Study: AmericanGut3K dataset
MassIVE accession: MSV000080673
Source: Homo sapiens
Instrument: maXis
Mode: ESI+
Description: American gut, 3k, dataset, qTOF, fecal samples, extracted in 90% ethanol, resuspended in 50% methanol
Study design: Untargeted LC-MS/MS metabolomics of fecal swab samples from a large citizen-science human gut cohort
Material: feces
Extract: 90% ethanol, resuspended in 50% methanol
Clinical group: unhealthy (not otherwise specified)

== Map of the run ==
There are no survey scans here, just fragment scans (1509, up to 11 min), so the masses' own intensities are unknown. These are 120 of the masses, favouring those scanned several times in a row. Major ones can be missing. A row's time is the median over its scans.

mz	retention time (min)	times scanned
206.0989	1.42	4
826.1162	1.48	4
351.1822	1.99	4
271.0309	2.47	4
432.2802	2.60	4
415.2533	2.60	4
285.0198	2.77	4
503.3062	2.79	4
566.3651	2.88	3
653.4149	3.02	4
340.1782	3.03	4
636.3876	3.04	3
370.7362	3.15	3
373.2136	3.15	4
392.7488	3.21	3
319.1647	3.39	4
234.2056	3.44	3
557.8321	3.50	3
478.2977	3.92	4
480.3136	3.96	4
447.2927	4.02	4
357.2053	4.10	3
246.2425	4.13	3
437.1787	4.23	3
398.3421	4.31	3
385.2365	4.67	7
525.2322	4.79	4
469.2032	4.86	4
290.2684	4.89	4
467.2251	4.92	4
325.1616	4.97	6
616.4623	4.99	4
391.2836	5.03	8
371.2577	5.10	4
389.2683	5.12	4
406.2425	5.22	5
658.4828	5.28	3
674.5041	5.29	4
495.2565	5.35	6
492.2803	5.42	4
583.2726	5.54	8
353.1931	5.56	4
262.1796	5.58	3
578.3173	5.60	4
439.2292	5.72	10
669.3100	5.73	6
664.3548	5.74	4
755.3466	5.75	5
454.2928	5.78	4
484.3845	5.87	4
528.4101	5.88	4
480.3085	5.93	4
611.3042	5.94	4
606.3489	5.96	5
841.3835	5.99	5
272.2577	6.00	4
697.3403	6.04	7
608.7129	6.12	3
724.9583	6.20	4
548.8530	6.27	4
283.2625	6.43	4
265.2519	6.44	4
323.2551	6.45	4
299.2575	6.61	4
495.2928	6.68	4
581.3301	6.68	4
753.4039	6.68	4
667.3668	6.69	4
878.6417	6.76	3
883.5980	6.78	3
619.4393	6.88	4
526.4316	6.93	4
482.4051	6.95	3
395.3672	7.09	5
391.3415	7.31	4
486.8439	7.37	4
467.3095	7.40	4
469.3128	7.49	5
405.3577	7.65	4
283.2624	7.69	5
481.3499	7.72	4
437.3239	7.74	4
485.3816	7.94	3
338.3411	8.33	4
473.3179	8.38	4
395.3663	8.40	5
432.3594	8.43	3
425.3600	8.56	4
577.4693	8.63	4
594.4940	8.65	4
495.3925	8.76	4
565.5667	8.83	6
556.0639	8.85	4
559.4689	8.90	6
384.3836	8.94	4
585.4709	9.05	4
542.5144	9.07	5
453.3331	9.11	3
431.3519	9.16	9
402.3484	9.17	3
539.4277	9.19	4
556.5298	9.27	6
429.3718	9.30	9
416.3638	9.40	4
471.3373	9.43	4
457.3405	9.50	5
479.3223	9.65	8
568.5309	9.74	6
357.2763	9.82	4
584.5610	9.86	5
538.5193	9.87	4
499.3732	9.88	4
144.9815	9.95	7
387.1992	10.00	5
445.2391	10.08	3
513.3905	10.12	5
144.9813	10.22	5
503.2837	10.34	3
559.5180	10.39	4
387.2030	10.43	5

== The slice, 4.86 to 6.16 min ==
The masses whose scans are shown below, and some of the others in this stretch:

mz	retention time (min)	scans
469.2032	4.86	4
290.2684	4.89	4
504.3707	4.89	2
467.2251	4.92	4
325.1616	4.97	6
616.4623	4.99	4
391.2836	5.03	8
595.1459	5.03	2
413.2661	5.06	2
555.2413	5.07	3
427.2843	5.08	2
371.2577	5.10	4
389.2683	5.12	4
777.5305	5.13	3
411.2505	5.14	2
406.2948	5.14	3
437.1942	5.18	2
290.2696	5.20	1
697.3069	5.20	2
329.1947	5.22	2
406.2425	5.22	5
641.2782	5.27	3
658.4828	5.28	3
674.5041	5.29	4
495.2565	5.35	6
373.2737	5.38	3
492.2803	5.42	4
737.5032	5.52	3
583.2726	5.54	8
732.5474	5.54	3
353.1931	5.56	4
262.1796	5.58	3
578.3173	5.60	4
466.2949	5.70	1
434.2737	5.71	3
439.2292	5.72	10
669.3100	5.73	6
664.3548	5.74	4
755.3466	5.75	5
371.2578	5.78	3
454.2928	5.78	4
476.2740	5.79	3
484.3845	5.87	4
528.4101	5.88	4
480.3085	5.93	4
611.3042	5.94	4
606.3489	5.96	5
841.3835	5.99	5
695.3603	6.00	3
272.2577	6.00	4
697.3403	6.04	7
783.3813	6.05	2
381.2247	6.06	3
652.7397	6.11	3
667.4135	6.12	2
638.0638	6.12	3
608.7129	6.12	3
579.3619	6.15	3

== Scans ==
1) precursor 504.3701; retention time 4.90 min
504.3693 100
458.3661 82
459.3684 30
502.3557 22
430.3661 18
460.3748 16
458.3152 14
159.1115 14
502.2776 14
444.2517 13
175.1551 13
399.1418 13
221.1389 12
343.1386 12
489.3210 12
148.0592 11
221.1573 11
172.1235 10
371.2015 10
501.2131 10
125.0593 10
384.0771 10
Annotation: Best ion formula, uncertain: C30H50NO5+. A better scan would help confirm this.

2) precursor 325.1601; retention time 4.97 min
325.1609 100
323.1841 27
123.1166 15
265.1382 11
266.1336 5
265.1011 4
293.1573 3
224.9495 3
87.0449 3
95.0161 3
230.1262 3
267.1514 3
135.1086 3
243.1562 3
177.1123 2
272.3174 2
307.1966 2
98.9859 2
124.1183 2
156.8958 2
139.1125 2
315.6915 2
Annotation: Best ion formula, uncertain: C15H26NaO6+. A better scan would help confirm this.

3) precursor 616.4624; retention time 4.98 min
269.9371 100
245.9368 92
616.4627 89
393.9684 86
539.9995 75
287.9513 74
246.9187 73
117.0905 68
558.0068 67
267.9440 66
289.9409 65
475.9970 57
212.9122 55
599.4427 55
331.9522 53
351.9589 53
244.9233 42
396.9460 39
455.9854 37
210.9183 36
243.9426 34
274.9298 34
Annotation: Best ion formula, uncertain: C30H66NO11+. A better scan would help confirm this. Much of the strong signal is not assigned to this ion.

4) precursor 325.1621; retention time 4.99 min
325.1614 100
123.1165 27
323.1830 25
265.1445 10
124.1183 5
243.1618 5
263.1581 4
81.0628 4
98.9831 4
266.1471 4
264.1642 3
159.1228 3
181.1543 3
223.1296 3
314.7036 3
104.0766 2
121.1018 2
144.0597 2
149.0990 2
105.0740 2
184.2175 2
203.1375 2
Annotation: Best ion formula, uncertain: C15H26NaO6+.

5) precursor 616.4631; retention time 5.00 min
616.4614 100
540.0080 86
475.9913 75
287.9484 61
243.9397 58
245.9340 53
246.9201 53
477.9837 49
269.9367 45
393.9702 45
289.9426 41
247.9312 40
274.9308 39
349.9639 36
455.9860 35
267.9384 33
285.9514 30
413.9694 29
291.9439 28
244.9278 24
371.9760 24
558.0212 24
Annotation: Best ion formula, uncertain: C30H66NO11+. A better scan would help confirm this. Much of the strong signal is not assigned to this ion.

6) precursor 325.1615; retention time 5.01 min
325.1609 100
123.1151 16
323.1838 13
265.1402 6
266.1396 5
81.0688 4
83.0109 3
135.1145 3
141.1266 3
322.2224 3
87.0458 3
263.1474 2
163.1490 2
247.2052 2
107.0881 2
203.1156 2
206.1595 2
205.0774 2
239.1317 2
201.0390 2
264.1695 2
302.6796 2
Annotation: Best ion formula, uncertain: C15H26NaO6+.

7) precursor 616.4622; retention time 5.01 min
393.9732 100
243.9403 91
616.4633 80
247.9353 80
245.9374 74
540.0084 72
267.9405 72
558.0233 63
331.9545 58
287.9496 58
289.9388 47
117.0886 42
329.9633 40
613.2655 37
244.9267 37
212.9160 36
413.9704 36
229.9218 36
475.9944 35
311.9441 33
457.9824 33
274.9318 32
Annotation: Best ion formula, uncertain: C30H66NO11+. A better scan would help confirm this. Much of the strong signal is not assigned to this ion.

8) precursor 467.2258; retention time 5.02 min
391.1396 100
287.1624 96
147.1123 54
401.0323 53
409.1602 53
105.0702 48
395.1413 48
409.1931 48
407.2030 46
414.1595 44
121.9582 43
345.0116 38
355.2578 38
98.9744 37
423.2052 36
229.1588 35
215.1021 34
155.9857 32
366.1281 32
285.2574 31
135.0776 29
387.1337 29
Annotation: Neutral losses: C2H4O2 to 407.2030, C6H12O6 to 287.1624. By mass alone: 105.0702 C8H9+. Formula: undetermined. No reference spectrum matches.

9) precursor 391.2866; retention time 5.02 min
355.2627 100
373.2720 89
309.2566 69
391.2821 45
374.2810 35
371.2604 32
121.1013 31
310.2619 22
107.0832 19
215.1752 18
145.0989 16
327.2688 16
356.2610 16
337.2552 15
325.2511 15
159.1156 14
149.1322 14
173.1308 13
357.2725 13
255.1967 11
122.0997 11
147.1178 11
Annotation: [M+H]+ of C24H38O4; best candidate, uncertain: 12-Ketolithocholic acid, CC(CCC(=O)O)C1CCC2C3CCC4CC(O)CCC4(C)C3CC(=O)C12C.
Structure candidates for C24H38O4 [M+H]+, most likely first: 12-Ketolithocholic acid, CC(CCC(=O)O)C1CCC2C3CCC4CC(O)CCC4(C)C3CC(=O)C12C (0.56); CC(CCC(=O)O)C1CCC2C3CCC4CCCCC4(C)C3C(=O)C(O)C12C (0.07); 3beta-Hydroxy-11-oxo-5beta-cholan-24-oic Acid, CC(CCC(=O)O)C1CCC2C3CCC4CC(O)CCC4(C)C3C(=O)CC12C (0.04); 3a,7k-chenodeoxy-cholic-acid, CC(CCC(=O)O)C1CCC2C3C(=O)CC4CC(O)CCC4(C)C3CCC12C (0.04); 7beta-Hydroxy-12-oxo-5beta-cholan-24-oic Acid, CC(CCC(=O)O)C1CCC2C3C(O)CC4CCCCC4(C)C3CC(=O)C12C (0.04); something else (0.25)
Peaks: 121.1013 = C9H13+; 149.1322 = C11H17+; 159.1156 = C12H15+; 173.1308 = C13H17+; 309.2566 = C23H33+; 325.2511 = C23H33O+; 355.2627 = C24H35O2+ loss of 2 H2O; 373.2720 = C24H37O3+ loss of H2O; 374.2810 = C24H38O3+•; 391.2821 = precursor

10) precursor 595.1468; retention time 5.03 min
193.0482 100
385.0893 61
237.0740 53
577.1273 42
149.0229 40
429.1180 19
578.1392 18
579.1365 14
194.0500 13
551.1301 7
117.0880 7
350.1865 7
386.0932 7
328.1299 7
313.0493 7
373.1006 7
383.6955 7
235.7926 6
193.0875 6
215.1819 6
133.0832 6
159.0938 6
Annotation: [M+H]+ of C30H26O13; best candidate, uncertain: O=C(O)c1ccc(C(=O)OCCOC(=O)c2ccc(C(=O)OCCOC(=O)c3ccc(C(=O)OCCO)cc3)cc2)cc1.
Structure candidates for C30H26O13 [M+H]+, most likely first: O=C(O)c1ccc(C(=O)OCCOC(=O)c2ccc(C(=O)OCCOC(=O)c3ccc(C(=O)OCCO)cc3)cc2)cc1 (0.57); something else (0.43)
Peaks: 149.0229 = C8H5O3+; 193.0482 = C10H9O4+; 237.0740 = C12H13O5+; 385.0893 = C20H17O8+; 429.1180 = C22H21O9+ loss of C8H6O4; 577.1273 = C30H25O12+ loss of H2O; 578.1392 = C30H26O12+•

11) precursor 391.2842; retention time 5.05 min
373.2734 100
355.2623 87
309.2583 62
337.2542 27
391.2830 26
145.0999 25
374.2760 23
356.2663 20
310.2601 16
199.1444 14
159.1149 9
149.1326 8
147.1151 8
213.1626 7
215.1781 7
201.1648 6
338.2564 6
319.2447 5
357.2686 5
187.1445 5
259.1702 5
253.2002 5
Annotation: The ion is C24H39O4+. A better scan would help confirm this.
Structure candidates for C24H38O4 [M+H]+, most likely first: 3a,7k-chenodeoxy-cholic-acid, CC(CCC(=O)O)C1CCC2C3C(=O)CC4CC(O)CCC4(C)C3CCC12C (0.21); 12-Ketolithocholic acid, CC(CCC(=O)O)C1CCC2C3CCC4CC(O)CCC4(C)C3CC(=O)C12C (0.05); 3beta-Hydroxy-11-oxo-5beta-cholan-24-oic Acid, CC(CCC(=O)O)C1CCC2C3CCC4CC(O)CCC4(C)C3C(=O)CC12C (0.04); CC(CCC(=O)O)C1CCC2C3CC(=O)C4CC(O)CCC4(C)C3CCC12C (0.03); something else (0.67)
Peaks: 145.0999 = C11H13+; 147.1151 = C11H15+; 149.1326 = C11H17+; 159.1149 = C12H15+; 213.1626 = C16H21+ loss of C8H18O4; 215.1781 = C16H23+ loss of C8H16O4; 355.2623 = C24H35O2+ loss of 2 H2O; 373.2734 = C24H37O3+ loss of H2O; 391.2830 = precursor

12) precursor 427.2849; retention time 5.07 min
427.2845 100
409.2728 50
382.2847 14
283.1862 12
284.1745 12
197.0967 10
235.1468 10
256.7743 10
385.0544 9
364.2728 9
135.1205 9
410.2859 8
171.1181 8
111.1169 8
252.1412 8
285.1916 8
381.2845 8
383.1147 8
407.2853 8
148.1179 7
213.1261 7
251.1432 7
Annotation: Best ion formula, uncertain: C27H39O4+.

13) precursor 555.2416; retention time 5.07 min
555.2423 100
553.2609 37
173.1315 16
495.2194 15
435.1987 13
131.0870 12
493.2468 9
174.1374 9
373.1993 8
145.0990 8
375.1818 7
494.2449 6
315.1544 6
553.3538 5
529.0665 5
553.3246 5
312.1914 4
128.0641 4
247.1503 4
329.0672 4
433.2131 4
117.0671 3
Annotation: Neutral losses: C2H4O2 to 495.2194. By mass alone: 173.1315 C13H17+. Formula: undetermined. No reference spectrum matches.

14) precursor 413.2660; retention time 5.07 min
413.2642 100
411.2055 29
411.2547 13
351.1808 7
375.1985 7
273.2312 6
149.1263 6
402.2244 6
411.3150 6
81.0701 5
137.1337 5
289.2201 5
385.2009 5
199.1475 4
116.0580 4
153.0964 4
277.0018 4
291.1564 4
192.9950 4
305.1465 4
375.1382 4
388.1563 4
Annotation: Elutes with scan 9, and the two masses fit one molecule, C24H38O4, as [M+H]+ there and [M+Na]+ here. So this ion is probably C24H38NaO4+.

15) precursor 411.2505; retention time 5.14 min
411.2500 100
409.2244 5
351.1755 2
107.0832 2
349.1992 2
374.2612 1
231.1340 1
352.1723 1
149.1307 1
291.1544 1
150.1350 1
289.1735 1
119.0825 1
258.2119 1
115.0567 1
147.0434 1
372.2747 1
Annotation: Best ion formula, uncertain: C24H36NaO4+. A better scan would help confirm this.

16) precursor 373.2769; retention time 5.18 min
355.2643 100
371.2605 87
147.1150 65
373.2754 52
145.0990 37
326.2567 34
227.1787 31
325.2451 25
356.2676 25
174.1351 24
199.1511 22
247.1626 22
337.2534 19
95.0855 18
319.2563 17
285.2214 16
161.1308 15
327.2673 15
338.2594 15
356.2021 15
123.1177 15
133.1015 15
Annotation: Neutral losses: H2O to 355.2643, 2 H2O to 337.2534. Ranked ion formulas (unconfirmed): C21H41O3S+ 0.56. If C21H41O3S+: assigned ions: 355.2643 C21H39O2S+, 337.2534 C21H37OS+, 285.2214 C17H33OS+, 199.1511 C12H23S+, 161.1308 C12H17+, 147.1150 C11H15+, 95.0855 C7H11+. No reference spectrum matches.

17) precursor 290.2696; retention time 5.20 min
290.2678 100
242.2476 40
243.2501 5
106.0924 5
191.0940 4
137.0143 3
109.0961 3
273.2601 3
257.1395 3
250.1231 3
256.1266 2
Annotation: C16H36NO3+; most likely C16H35NO3 as [M+H]+. No structure assigned.
Structure candidates for C16H32O3 [M+NH4]+, most likely first: 16-hydroxypalmitic acid, O=C(O)CCCCCCCCCCCCCCCO (0.12); something else (0.88)
Peaks: 242.2476 = C15H32NO+ loss of CH4O2; 290.2678 = precursor

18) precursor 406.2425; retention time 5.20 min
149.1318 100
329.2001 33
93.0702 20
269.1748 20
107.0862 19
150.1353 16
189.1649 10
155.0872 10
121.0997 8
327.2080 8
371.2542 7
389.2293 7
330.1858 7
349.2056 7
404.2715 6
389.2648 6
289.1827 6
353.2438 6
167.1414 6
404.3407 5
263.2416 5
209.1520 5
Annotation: Best ion formula, uncertain: C19H36NO8+. A better scan would help confirm this.
Peaks: 93.0702 = C7H9+; 121.0997 = C9H13+; 149.1318 = C11H17+; 167.1414 = C11H19O+; 209.1520 = C13H21O2+ loss of C6H15NO6; 269.1748 = C15H25O4+ loss of C4H11NO4

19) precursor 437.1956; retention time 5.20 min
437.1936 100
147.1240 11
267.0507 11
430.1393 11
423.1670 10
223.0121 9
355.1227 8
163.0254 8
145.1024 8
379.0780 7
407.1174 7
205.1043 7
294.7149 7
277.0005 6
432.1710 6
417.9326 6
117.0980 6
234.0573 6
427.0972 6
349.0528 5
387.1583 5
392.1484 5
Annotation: Best ion formula, uncertain: C24H30NaO6+. A better scan would help confirm this.

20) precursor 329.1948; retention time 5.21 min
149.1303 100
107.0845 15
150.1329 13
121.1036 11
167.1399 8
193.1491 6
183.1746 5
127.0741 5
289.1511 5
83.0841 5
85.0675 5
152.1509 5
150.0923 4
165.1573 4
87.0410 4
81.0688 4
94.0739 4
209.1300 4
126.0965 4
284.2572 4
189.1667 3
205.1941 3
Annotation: The ion is C17H29O6+. A better scan would help confirm this. Much of the strong signal is not assigned to this ion.

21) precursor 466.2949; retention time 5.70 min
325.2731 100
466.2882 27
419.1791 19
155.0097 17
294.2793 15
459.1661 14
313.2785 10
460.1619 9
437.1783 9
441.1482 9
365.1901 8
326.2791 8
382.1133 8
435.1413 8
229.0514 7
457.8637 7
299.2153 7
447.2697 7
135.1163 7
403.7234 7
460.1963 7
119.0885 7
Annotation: [M+H]+ of LPE 17:1, C22H44NO7P (rule-based lipid annotation). Double-bond position and branching are not determined.
Peaks: 135.1163 = C10H15+; 155.0097 = C3H8O5P+; 294.2793 = C19H36NO+ loss of C3H9O6P; 325.2731 = C20H37O3+ loss of C2H8NO4P; 466.2882 = precursor

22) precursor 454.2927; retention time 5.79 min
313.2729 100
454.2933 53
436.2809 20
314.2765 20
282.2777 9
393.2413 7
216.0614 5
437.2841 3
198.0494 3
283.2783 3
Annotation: LPE 16:0, C21H44NO7P, [M+H]+; lysophosphatidylethanolamine by its class-specific fragments.
Peaks: 216.0614 = C5H15NO6P+; 282.2777 = C18H36NO+ loss of C3H9O6P; 313.2729 = C19H37O3+ loss of C2H8NO4P; 436.2809 = C21H43NO6P+ loss of H2O; 454.2933 = precursor

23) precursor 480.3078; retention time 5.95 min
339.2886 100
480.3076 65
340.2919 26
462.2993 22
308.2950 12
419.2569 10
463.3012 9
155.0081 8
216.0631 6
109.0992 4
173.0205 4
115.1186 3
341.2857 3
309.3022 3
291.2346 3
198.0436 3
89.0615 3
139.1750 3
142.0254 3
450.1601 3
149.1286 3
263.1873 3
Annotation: Lipid: LPE 18:1 (C23H46NO7P, [M+H]+).
Peaks: 173.0205 = C3H10O6P+; 308.2950 = C20H38NO+ loss of C3H9O6P; 339.2886 = C21H39O3+ loss of C2H8NO4P; 480.3076 = precursor

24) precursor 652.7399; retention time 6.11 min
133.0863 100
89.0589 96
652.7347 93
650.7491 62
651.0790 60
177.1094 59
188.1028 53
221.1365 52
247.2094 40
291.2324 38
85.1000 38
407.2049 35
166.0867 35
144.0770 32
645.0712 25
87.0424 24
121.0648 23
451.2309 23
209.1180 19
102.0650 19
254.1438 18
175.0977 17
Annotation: By mass alone: 121.0648 C8H9O+, 102.0650 C3H8N3O+, 89.0589 C4H9O2+, 85.1000 C6H13+. Formula: undetermined. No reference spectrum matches.

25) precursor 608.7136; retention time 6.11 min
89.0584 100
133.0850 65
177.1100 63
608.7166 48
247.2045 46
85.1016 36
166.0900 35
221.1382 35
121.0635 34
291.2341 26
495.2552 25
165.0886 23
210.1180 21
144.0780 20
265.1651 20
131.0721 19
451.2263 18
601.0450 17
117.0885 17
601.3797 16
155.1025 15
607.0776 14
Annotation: By mass alone: 89.0584 C4H9O2+, 85.1016 C6H13+. Formula: undetermined. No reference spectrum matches.

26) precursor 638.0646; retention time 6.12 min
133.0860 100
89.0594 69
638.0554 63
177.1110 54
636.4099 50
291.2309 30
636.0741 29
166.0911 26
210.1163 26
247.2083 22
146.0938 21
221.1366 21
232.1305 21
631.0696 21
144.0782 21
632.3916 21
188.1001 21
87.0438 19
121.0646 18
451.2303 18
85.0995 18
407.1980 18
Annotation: By mass alone: 133.0860 C6H13O3+, 121.0646 C8H9O+, 89.0594 C4H9O2+, 87.0438 C4H7O2+. Formula: undetermined. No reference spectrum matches.

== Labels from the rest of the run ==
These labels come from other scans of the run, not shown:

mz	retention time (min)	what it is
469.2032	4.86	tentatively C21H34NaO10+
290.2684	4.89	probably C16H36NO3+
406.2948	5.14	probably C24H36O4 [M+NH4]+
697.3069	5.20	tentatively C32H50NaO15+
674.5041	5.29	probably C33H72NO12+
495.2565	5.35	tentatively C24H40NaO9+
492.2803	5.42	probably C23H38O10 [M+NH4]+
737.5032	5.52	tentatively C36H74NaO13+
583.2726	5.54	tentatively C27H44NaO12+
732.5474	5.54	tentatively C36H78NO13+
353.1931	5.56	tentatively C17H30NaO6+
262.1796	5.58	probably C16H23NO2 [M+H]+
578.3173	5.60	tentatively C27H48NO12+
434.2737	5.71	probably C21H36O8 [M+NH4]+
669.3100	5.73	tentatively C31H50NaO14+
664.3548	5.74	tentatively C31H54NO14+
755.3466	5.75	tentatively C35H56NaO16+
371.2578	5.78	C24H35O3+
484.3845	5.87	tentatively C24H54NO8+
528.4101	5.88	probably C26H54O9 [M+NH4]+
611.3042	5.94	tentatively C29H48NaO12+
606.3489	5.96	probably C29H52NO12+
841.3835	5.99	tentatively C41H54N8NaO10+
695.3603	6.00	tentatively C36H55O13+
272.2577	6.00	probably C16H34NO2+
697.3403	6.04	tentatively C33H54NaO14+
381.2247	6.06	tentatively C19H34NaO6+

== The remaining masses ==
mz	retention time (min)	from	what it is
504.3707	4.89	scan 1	tentatively C30H50NO5+
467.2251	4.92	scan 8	no label
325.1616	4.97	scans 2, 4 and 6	tentatively C15H26NaO6+
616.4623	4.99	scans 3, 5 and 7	tentatively C30H66NO11+ (the spectrum may be mixed)
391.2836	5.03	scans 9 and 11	tentatively 12-Ketolithocholic acid, C24H38O4 [M+H]+
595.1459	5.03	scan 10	tentatively O=C(O)c1ccc(C(=O)OCCOC(=O)c2ccc(C(=O)OCCOC(=O)c3ccc(C(=O)OCCO)cc3)cc2)cc1, C30H26O13 [M+H]+, usually a lab contaminant
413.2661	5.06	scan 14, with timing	probably [M+Na]+ of the molecule that gives 391.2836 (tentatively 12-Ketolithocholic acid)
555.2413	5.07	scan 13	no label
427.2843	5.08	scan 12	tentatively C27H39O4+
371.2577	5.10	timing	probably [M+H-H2O]+ of the molecule that gives 406.2948 (C24H36O4)
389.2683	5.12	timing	probably [M+H]+ of the molecule that gives 406.2948 (C24H36O4)
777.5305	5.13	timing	probably [2M+H]+ of the molecule that gives 406.2948 (C24H36O4)
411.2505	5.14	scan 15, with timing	probably [M+Na]+ of the molecule that gives 406.2948 (C24H36O4)
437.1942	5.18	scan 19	tentatively C24H30NaO6+
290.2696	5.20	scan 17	probably C16H35NO3 [M+H]+
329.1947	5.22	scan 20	probably C17H29O6+ (the spectrum may be mixed)
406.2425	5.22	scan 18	tentatively C19H36NO8+
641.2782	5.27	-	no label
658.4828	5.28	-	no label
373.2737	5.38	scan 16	no label
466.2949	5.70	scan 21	LPE 17:1, C22H44NO7P [M+H]+
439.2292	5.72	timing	probably [M+Na]+ of the molecule that gives 434.2737 (C21H36O8)
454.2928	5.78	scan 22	LPE 16:0, C21H44NO7P [M+H]+
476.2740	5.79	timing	probably [M+Na]+ of the molecule that gives 454.2928 (LPE 16:0)
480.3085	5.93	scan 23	LPE 18:1, C23H46NO7P [M+H]+
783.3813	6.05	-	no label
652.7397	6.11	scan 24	no label
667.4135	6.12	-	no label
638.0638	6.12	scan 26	no label
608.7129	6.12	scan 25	no label
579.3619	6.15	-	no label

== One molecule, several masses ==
- At 5.03 min, 2 masses probably come from one molecule, tentatively 12-Ketolithocholic acid (C24H38O4): 391.2836 [M+H]+ and 413.2661 [M+Na]+.
- At 5.14 min, 5 masses probably come from one molecule, C24H36O4: 406.2948 [M+NH4]+, 389.2683 [M+H]+, 411.2505 [M+Na]+, 371.2577 [M+H-H2O]+ and 777.5305 [2M+H]+.
- At 5.71 min, 2 masses probably come from one molecule, C21H36O8: 434.2737 [M+NH4]+ and 439.2292 [M+Na]+.
- At 5.78 min, 2 masses probably come from one molecule, LPE 16:0 (C21H44NO7P): 454.2928 [M+H]+ and 476.2740 [M+Na]+.